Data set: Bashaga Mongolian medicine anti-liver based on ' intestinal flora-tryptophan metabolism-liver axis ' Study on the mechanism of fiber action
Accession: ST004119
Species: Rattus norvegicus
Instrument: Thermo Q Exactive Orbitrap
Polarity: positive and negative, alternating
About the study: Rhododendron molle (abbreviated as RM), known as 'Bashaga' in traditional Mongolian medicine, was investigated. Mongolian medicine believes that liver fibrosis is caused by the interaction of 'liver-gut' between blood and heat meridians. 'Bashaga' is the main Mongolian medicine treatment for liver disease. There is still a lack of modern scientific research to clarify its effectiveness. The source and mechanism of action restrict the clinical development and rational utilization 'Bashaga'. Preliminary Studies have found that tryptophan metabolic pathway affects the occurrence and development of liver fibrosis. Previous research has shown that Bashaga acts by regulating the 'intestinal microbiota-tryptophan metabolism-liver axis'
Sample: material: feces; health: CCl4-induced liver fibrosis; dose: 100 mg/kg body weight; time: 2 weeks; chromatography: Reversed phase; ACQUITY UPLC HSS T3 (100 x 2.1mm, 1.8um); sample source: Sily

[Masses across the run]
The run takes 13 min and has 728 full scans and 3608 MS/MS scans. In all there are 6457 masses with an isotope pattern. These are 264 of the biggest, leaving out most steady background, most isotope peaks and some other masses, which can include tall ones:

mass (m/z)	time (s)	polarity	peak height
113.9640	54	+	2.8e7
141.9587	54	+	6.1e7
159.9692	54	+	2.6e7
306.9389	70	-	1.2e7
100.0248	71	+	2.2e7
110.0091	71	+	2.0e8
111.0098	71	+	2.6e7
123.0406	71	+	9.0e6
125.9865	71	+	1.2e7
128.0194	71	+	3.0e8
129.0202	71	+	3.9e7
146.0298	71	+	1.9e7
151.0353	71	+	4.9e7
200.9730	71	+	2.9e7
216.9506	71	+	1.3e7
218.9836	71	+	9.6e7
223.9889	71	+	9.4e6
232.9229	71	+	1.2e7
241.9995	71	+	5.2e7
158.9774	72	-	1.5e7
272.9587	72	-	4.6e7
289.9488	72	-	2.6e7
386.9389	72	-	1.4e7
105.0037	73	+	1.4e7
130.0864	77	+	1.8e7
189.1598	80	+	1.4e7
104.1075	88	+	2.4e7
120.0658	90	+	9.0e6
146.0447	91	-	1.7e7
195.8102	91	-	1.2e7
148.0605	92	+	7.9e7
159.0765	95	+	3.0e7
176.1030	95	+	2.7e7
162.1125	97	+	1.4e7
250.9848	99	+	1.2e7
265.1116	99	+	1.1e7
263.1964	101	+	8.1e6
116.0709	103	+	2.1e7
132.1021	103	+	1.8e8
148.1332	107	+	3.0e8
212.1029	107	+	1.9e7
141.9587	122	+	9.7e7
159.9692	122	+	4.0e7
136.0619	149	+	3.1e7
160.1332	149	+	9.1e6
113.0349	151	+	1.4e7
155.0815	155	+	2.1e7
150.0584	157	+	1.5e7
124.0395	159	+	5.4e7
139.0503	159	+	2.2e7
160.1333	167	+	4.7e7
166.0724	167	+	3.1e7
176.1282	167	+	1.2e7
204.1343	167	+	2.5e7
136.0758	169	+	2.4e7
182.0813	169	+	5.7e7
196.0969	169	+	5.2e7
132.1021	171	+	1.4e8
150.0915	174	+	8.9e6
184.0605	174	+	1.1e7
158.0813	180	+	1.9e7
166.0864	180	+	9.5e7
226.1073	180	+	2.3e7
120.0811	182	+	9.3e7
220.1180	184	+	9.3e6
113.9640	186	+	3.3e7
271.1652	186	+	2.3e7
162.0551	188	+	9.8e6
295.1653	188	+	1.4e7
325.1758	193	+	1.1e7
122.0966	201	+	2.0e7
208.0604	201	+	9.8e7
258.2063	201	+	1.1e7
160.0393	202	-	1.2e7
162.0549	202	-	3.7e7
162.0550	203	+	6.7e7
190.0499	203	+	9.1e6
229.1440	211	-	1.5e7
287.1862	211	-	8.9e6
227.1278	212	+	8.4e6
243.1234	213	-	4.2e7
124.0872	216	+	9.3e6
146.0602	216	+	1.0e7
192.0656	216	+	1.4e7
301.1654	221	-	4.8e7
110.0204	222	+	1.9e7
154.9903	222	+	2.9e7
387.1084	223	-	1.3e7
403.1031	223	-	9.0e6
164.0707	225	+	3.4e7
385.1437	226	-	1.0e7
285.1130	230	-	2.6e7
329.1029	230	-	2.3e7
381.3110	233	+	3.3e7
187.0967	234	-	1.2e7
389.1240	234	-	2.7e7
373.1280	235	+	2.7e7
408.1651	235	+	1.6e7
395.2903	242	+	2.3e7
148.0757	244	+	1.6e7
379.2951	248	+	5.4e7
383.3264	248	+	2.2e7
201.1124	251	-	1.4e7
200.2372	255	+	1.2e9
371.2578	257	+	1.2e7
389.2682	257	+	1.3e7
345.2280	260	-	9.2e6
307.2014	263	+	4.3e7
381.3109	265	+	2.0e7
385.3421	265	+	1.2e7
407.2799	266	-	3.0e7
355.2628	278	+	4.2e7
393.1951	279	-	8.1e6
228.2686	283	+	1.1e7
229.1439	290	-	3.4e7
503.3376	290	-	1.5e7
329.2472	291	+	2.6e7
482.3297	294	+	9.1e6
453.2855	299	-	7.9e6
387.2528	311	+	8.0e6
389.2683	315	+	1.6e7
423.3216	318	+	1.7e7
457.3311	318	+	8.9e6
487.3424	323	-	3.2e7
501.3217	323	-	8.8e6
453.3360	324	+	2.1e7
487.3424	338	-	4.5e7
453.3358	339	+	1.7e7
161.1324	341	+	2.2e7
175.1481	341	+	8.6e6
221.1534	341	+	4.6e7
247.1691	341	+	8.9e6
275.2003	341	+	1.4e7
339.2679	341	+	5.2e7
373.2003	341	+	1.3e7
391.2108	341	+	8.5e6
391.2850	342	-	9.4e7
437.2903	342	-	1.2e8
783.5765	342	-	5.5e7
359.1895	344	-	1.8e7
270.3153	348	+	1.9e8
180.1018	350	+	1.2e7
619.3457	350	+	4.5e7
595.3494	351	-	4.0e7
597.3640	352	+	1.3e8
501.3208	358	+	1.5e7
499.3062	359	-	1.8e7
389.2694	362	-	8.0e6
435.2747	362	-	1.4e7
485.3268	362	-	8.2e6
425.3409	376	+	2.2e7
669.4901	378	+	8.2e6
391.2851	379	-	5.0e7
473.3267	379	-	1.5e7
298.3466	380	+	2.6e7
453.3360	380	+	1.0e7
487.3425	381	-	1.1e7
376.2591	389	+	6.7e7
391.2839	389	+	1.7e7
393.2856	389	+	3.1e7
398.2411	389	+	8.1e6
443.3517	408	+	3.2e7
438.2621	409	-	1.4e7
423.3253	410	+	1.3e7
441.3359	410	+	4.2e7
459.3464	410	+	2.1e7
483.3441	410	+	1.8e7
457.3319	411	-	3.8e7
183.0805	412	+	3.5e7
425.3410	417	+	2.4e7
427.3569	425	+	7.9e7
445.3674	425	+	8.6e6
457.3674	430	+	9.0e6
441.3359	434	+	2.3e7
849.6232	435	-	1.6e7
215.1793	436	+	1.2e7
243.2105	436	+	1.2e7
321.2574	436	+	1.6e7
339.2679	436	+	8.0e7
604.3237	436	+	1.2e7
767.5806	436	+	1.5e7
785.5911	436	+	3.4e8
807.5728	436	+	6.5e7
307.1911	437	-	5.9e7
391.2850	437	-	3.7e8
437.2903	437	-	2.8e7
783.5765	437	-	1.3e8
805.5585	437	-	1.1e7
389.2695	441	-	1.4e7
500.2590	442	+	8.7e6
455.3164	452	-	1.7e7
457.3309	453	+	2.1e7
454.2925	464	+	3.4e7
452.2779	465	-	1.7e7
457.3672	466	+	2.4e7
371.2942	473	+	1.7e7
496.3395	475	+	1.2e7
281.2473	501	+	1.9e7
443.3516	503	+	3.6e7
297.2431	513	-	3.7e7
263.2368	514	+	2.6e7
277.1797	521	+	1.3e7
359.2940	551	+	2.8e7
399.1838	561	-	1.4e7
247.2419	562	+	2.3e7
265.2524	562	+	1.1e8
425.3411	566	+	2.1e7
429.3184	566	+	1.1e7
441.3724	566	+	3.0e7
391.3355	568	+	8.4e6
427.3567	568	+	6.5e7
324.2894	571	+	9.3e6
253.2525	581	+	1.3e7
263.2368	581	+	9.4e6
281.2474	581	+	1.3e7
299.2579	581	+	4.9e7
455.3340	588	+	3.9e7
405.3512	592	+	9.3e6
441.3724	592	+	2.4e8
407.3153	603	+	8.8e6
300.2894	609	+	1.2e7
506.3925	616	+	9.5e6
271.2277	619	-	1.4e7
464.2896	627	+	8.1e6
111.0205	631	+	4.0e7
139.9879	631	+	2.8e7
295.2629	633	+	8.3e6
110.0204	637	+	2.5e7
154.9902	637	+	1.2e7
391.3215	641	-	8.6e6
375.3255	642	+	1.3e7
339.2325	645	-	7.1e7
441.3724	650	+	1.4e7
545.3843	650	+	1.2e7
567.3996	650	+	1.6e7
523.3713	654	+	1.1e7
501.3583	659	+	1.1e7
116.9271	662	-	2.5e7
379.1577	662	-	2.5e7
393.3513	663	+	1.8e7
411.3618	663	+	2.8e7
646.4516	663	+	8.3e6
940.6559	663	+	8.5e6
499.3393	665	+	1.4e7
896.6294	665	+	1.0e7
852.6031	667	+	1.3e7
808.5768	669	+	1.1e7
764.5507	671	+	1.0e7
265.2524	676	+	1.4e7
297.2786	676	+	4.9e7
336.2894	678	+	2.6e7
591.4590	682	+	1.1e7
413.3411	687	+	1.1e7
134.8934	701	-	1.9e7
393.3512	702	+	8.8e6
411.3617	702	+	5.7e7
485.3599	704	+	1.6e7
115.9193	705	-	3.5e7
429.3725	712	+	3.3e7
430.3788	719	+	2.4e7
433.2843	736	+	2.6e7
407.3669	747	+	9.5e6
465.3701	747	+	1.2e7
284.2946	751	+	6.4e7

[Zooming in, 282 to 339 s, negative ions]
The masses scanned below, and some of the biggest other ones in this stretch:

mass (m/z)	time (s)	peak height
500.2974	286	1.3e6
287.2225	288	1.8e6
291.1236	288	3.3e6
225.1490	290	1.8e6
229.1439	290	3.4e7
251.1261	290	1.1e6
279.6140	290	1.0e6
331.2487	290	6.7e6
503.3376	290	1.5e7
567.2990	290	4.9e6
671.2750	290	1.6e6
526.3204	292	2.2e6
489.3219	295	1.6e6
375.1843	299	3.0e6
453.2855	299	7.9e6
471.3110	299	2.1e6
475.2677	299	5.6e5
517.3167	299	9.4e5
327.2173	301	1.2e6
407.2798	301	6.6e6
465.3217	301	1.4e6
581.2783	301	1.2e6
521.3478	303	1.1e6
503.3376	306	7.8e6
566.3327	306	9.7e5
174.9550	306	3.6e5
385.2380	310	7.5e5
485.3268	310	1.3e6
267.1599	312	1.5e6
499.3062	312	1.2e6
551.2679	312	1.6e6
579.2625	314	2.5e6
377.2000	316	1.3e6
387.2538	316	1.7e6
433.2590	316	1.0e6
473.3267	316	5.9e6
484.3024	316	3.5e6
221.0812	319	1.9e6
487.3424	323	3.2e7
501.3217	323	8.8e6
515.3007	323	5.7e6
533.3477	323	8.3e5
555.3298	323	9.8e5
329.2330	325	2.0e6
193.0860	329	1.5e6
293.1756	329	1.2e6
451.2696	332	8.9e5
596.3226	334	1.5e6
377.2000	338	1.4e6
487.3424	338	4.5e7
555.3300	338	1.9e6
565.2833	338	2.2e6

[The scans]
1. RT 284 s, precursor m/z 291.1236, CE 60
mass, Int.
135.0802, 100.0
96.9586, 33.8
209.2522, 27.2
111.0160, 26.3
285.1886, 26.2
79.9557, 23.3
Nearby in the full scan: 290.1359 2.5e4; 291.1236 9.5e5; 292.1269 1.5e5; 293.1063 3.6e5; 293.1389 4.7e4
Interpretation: Best ion formula, uncertain: C16H19O5-. Much of the strong signal is not assigned to this ion.

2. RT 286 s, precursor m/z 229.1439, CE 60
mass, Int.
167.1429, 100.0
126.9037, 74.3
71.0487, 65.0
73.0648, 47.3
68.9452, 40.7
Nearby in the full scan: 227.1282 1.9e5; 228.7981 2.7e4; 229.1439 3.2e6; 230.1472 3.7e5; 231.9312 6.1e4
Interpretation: Best ion formula, uncertain: C12H21O4-. Much of the strong signal is not assigned to this ion.

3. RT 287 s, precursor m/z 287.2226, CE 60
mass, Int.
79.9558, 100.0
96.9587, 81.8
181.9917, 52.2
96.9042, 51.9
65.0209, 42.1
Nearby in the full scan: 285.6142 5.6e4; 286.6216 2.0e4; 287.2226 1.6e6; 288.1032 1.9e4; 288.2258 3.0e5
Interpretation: Best ion formula, uncertain: C16H31O4-. Much of the strong signal is not assigned to this ion.

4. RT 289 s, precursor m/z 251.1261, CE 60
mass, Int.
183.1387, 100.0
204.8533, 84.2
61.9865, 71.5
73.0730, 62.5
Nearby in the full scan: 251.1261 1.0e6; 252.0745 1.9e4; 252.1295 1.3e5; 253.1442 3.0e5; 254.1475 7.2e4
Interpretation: Best ion formula, uncertain: C12H20NaO4-. This ion alone may not settle the call. Much of the strong signal is not assigned to this ion.

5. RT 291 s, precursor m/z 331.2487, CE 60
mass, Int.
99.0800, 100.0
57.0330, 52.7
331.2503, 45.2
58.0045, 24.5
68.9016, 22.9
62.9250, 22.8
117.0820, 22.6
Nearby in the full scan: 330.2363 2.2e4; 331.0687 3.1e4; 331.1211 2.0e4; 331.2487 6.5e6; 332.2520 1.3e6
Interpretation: Composition C18H35O5-; not identified further. This scan alone may not settle the call. Much of the strong signal is not assigned to this ion.

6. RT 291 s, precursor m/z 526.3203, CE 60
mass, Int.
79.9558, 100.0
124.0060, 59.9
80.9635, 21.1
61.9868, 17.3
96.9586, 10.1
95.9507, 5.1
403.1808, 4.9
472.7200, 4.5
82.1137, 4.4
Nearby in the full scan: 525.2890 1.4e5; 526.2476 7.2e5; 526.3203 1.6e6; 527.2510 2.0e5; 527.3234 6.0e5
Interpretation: Best ion formula, uncertain: C28H48NO6S-. Much of the strong signal is not assigned to this ion.

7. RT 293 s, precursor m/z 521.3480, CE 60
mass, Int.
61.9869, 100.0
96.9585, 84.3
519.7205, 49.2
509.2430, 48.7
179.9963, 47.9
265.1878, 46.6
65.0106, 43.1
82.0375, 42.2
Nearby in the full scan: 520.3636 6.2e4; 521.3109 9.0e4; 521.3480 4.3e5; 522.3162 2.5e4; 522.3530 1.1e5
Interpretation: Best ion formula, uncertain: C30H49O7-. This ion alone may not settle the call. Much of the strong signal is not assigned to this ion.

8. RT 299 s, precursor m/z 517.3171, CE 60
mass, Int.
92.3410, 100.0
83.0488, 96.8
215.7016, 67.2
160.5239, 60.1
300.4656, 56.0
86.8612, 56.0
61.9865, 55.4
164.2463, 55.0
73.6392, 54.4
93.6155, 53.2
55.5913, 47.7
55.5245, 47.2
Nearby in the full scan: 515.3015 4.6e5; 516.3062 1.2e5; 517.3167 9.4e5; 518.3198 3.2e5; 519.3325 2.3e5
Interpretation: Best ion formula, uncertain: C30H45O7-. This scan alone may not settle the call. Much of the strong signal is not assigned to this ion.

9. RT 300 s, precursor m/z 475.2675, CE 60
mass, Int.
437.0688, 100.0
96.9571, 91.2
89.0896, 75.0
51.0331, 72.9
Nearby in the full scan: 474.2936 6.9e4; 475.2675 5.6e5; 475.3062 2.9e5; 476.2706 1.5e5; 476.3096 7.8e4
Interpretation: Composition C25H40NaO7-; not identified further. This ion alone may not settle the call. Much of the strong signal is not assigned to this ion.

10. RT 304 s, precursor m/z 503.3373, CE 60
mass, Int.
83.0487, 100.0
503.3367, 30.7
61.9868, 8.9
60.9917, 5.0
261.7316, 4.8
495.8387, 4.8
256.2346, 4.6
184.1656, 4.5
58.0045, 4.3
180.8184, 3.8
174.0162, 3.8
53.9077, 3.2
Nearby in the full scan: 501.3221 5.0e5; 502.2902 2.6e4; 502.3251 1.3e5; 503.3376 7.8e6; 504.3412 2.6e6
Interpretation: Best ion formula, uncertain: C30H47O6-. This scan alone may not settle the call. Much of the strong signal is not assigned to this ion.

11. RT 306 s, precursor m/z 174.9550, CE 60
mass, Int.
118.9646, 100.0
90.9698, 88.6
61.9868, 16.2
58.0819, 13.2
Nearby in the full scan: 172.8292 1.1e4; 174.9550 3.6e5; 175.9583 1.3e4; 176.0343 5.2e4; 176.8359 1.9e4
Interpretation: Likely inorganic or metal-containing ion.

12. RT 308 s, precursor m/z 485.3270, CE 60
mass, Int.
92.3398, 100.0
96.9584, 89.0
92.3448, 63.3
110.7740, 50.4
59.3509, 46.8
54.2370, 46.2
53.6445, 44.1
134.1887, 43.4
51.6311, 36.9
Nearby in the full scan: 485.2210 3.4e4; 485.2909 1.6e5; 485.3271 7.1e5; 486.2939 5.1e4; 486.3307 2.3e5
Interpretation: Best ion formula, uncertain: C30H45O5-. This ion alone may not settle the call. Much of the strong signal is not assigned to this ion.

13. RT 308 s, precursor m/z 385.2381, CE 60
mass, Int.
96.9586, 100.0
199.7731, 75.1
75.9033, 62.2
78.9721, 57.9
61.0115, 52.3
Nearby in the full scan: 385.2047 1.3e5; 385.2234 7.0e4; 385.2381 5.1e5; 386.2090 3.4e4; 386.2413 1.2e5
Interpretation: Best ion formula, uncertain: C24H33O4-. This scan alone may not settle the call. Much of the strong signal is not assigned to this ion.

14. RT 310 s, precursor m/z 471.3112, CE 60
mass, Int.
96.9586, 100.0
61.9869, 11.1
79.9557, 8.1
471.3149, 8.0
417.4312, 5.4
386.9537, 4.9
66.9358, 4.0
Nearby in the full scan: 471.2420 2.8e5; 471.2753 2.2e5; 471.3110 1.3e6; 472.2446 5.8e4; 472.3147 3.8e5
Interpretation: Best ion formula, uncertain: C29H43O5-. This ion alone may not settle the call. Much of the strong signal is not assigned to this ion.

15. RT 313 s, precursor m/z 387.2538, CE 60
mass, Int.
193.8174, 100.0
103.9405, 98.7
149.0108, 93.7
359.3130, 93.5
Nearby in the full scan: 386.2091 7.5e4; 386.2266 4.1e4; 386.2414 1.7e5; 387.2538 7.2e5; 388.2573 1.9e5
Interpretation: Best ion formula, uncertain: C24H35O4-. Much of the strong signal is not assigned to this ion.

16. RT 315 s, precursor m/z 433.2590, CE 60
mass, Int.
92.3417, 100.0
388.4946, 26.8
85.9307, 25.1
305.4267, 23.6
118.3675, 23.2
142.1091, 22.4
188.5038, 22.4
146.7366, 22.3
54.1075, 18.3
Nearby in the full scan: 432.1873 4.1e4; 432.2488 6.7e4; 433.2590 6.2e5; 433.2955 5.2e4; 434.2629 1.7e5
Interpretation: Best ion formula, uncertain: C25H37O6-. This ion alone may not settle the call. Much of the strong signal is not assigned to this ion.

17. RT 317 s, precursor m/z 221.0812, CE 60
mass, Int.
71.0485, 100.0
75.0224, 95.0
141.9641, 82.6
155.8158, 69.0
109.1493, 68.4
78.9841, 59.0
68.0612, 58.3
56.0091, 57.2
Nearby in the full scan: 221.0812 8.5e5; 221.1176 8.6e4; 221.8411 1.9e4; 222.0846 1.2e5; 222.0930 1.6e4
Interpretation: Composition C12H13O4-; not identified further. This scan alone may not settle the call. Much of the strong signal is not assigned to this ion.

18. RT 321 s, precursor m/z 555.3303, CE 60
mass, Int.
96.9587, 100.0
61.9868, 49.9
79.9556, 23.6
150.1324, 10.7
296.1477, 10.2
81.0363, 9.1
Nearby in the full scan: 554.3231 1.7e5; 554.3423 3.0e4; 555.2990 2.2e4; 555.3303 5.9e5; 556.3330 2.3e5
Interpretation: Best ion formula, uncertain: C31H48NaO7-. This ion alone may not settle the call. Much of the strong signal is not assigned to this ion.

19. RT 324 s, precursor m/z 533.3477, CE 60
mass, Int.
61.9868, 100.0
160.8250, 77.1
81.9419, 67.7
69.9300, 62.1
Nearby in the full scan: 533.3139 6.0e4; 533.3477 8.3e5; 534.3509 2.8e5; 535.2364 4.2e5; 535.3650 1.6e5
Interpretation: Best ion formula, uncertain: C31H49O7-. Much of the strong signal is not assigned to this ion.

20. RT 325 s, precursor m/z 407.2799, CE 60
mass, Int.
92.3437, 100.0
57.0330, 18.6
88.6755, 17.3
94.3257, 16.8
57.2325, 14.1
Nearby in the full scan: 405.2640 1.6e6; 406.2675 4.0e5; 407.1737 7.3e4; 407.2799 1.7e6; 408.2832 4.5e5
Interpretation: Best ion formula, uncertain: C24H39O5-. This ion alone may not settle the call. Much of the strong signal is not assigned to this ion.

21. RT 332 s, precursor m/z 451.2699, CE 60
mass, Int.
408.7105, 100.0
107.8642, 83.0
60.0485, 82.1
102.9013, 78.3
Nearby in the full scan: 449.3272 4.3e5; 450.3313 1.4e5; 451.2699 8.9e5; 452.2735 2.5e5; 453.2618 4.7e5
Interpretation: Best ion formula, uncertain: C25H39O7-. Much of the strong signal is not assigned to this ion.

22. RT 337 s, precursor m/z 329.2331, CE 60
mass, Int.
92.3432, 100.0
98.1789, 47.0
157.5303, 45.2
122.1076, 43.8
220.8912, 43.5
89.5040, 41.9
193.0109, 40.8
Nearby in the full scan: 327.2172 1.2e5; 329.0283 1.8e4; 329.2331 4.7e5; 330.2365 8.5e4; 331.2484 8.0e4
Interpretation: Best ion formula, uncertain: C18H33O5-. Much of the strong signal is not assigned to this ion.

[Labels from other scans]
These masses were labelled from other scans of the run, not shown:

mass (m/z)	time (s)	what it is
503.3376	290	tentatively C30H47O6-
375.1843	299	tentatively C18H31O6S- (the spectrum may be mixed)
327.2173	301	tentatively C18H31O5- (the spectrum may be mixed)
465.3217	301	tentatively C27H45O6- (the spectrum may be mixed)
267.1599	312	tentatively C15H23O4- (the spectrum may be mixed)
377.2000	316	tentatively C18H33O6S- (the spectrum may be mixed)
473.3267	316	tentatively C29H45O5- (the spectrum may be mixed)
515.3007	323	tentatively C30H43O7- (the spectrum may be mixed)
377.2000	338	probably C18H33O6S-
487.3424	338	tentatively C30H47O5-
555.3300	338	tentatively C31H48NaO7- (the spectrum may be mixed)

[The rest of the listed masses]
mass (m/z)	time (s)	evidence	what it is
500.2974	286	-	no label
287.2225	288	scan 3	tentatively C16H31O4- (the spectrum may be mixed)
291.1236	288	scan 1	tentatively C16H19O5- (the spectrum may be mixed)
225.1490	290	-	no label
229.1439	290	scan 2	tentatively C12H21O4- (the spectrum may be mixed)
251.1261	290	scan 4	tentatively C12H20NaO4- (the spectrum may be mixed)
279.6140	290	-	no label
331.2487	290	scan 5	probably C18H35O5- (the spectrum may be mixed)
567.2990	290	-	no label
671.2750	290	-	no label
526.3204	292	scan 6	tentatively C28H48NO6S- (the spectrum may be mixed)
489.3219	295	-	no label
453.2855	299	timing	probably [M+HCOO]- of the molecule that gives 407.2798 (tentatively C24H40O5)
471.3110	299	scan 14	tentatively C29H43O5- (the spectrum may be mixed)
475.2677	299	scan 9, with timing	probably [M-H+HCOONa]- of the molecule that gives 407.2798 (tentatively C24H40O5)
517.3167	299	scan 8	tentatively C30H45O7- (the spectrum may be mixed)
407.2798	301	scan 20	tentatively C24H39O5- (the spectrum may be mixed), which with 453.2855 and 475.2677 fits [M-H]- of C24H40O5
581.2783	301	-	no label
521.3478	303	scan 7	tentatively C30H49O7- (the spectrum may be mixed)
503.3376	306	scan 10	tentatively C30H47O6- (the spectrum may be mixed)
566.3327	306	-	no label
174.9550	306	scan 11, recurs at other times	probably an inorganic or metal-containing ion (perhaps background, or a peak's tail)
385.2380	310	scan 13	tentatively C24H33O4- (the spectrum may be mixed)
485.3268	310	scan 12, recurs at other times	tentatively C30H45O5- (the spectrum may be mixed) (perhaps background, or a peak's tail)
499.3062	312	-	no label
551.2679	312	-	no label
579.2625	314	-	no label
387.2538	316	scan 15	tentatively C24H35O4- (the spectrum may be mixed)
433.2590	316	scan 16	tentatively C25H37O6- (the spectrum may be mixed)
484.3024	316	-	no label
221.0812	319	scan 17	probably C12H13O4- (the spectrum may be mixed)
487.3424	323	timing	probably [M-H]- of the molecule that gives 533.3477 (tentatively C30H48O5)
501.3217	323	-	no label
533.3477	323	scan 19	tentatively C31H49O7- (the spectrum may be mixed), which with 487.3424 and 555.3298 fits [M+HCOO]- of C30H48O5
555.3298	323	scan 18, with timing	probably [M-H+HCOONa]- of the molecule that gives 533.3477 (tentatively C30H48O5)
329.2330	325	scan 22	tentatively C18H33O5- (the spectrum may be mixed)
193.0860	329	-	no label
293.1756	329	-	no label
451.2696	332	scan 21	tentatively C25H39O7- (the spectrum may be mixed)
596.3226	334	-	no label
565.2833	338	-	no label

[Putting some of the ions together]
- At 301 s, 3 masses probably come from one molecule, C24H40O5: 407.2798 [M-H]-, 453.2855 [M+HCOO]- and 475.2677 [M-H+HCOONa]-.
- At 323 s, 3 masses probably come from one molecule, C30H48O5: 533.3477 [M+HCOO]-, 487.3424 [M-H]- and 555.3298 [M-H+HCOONa]-.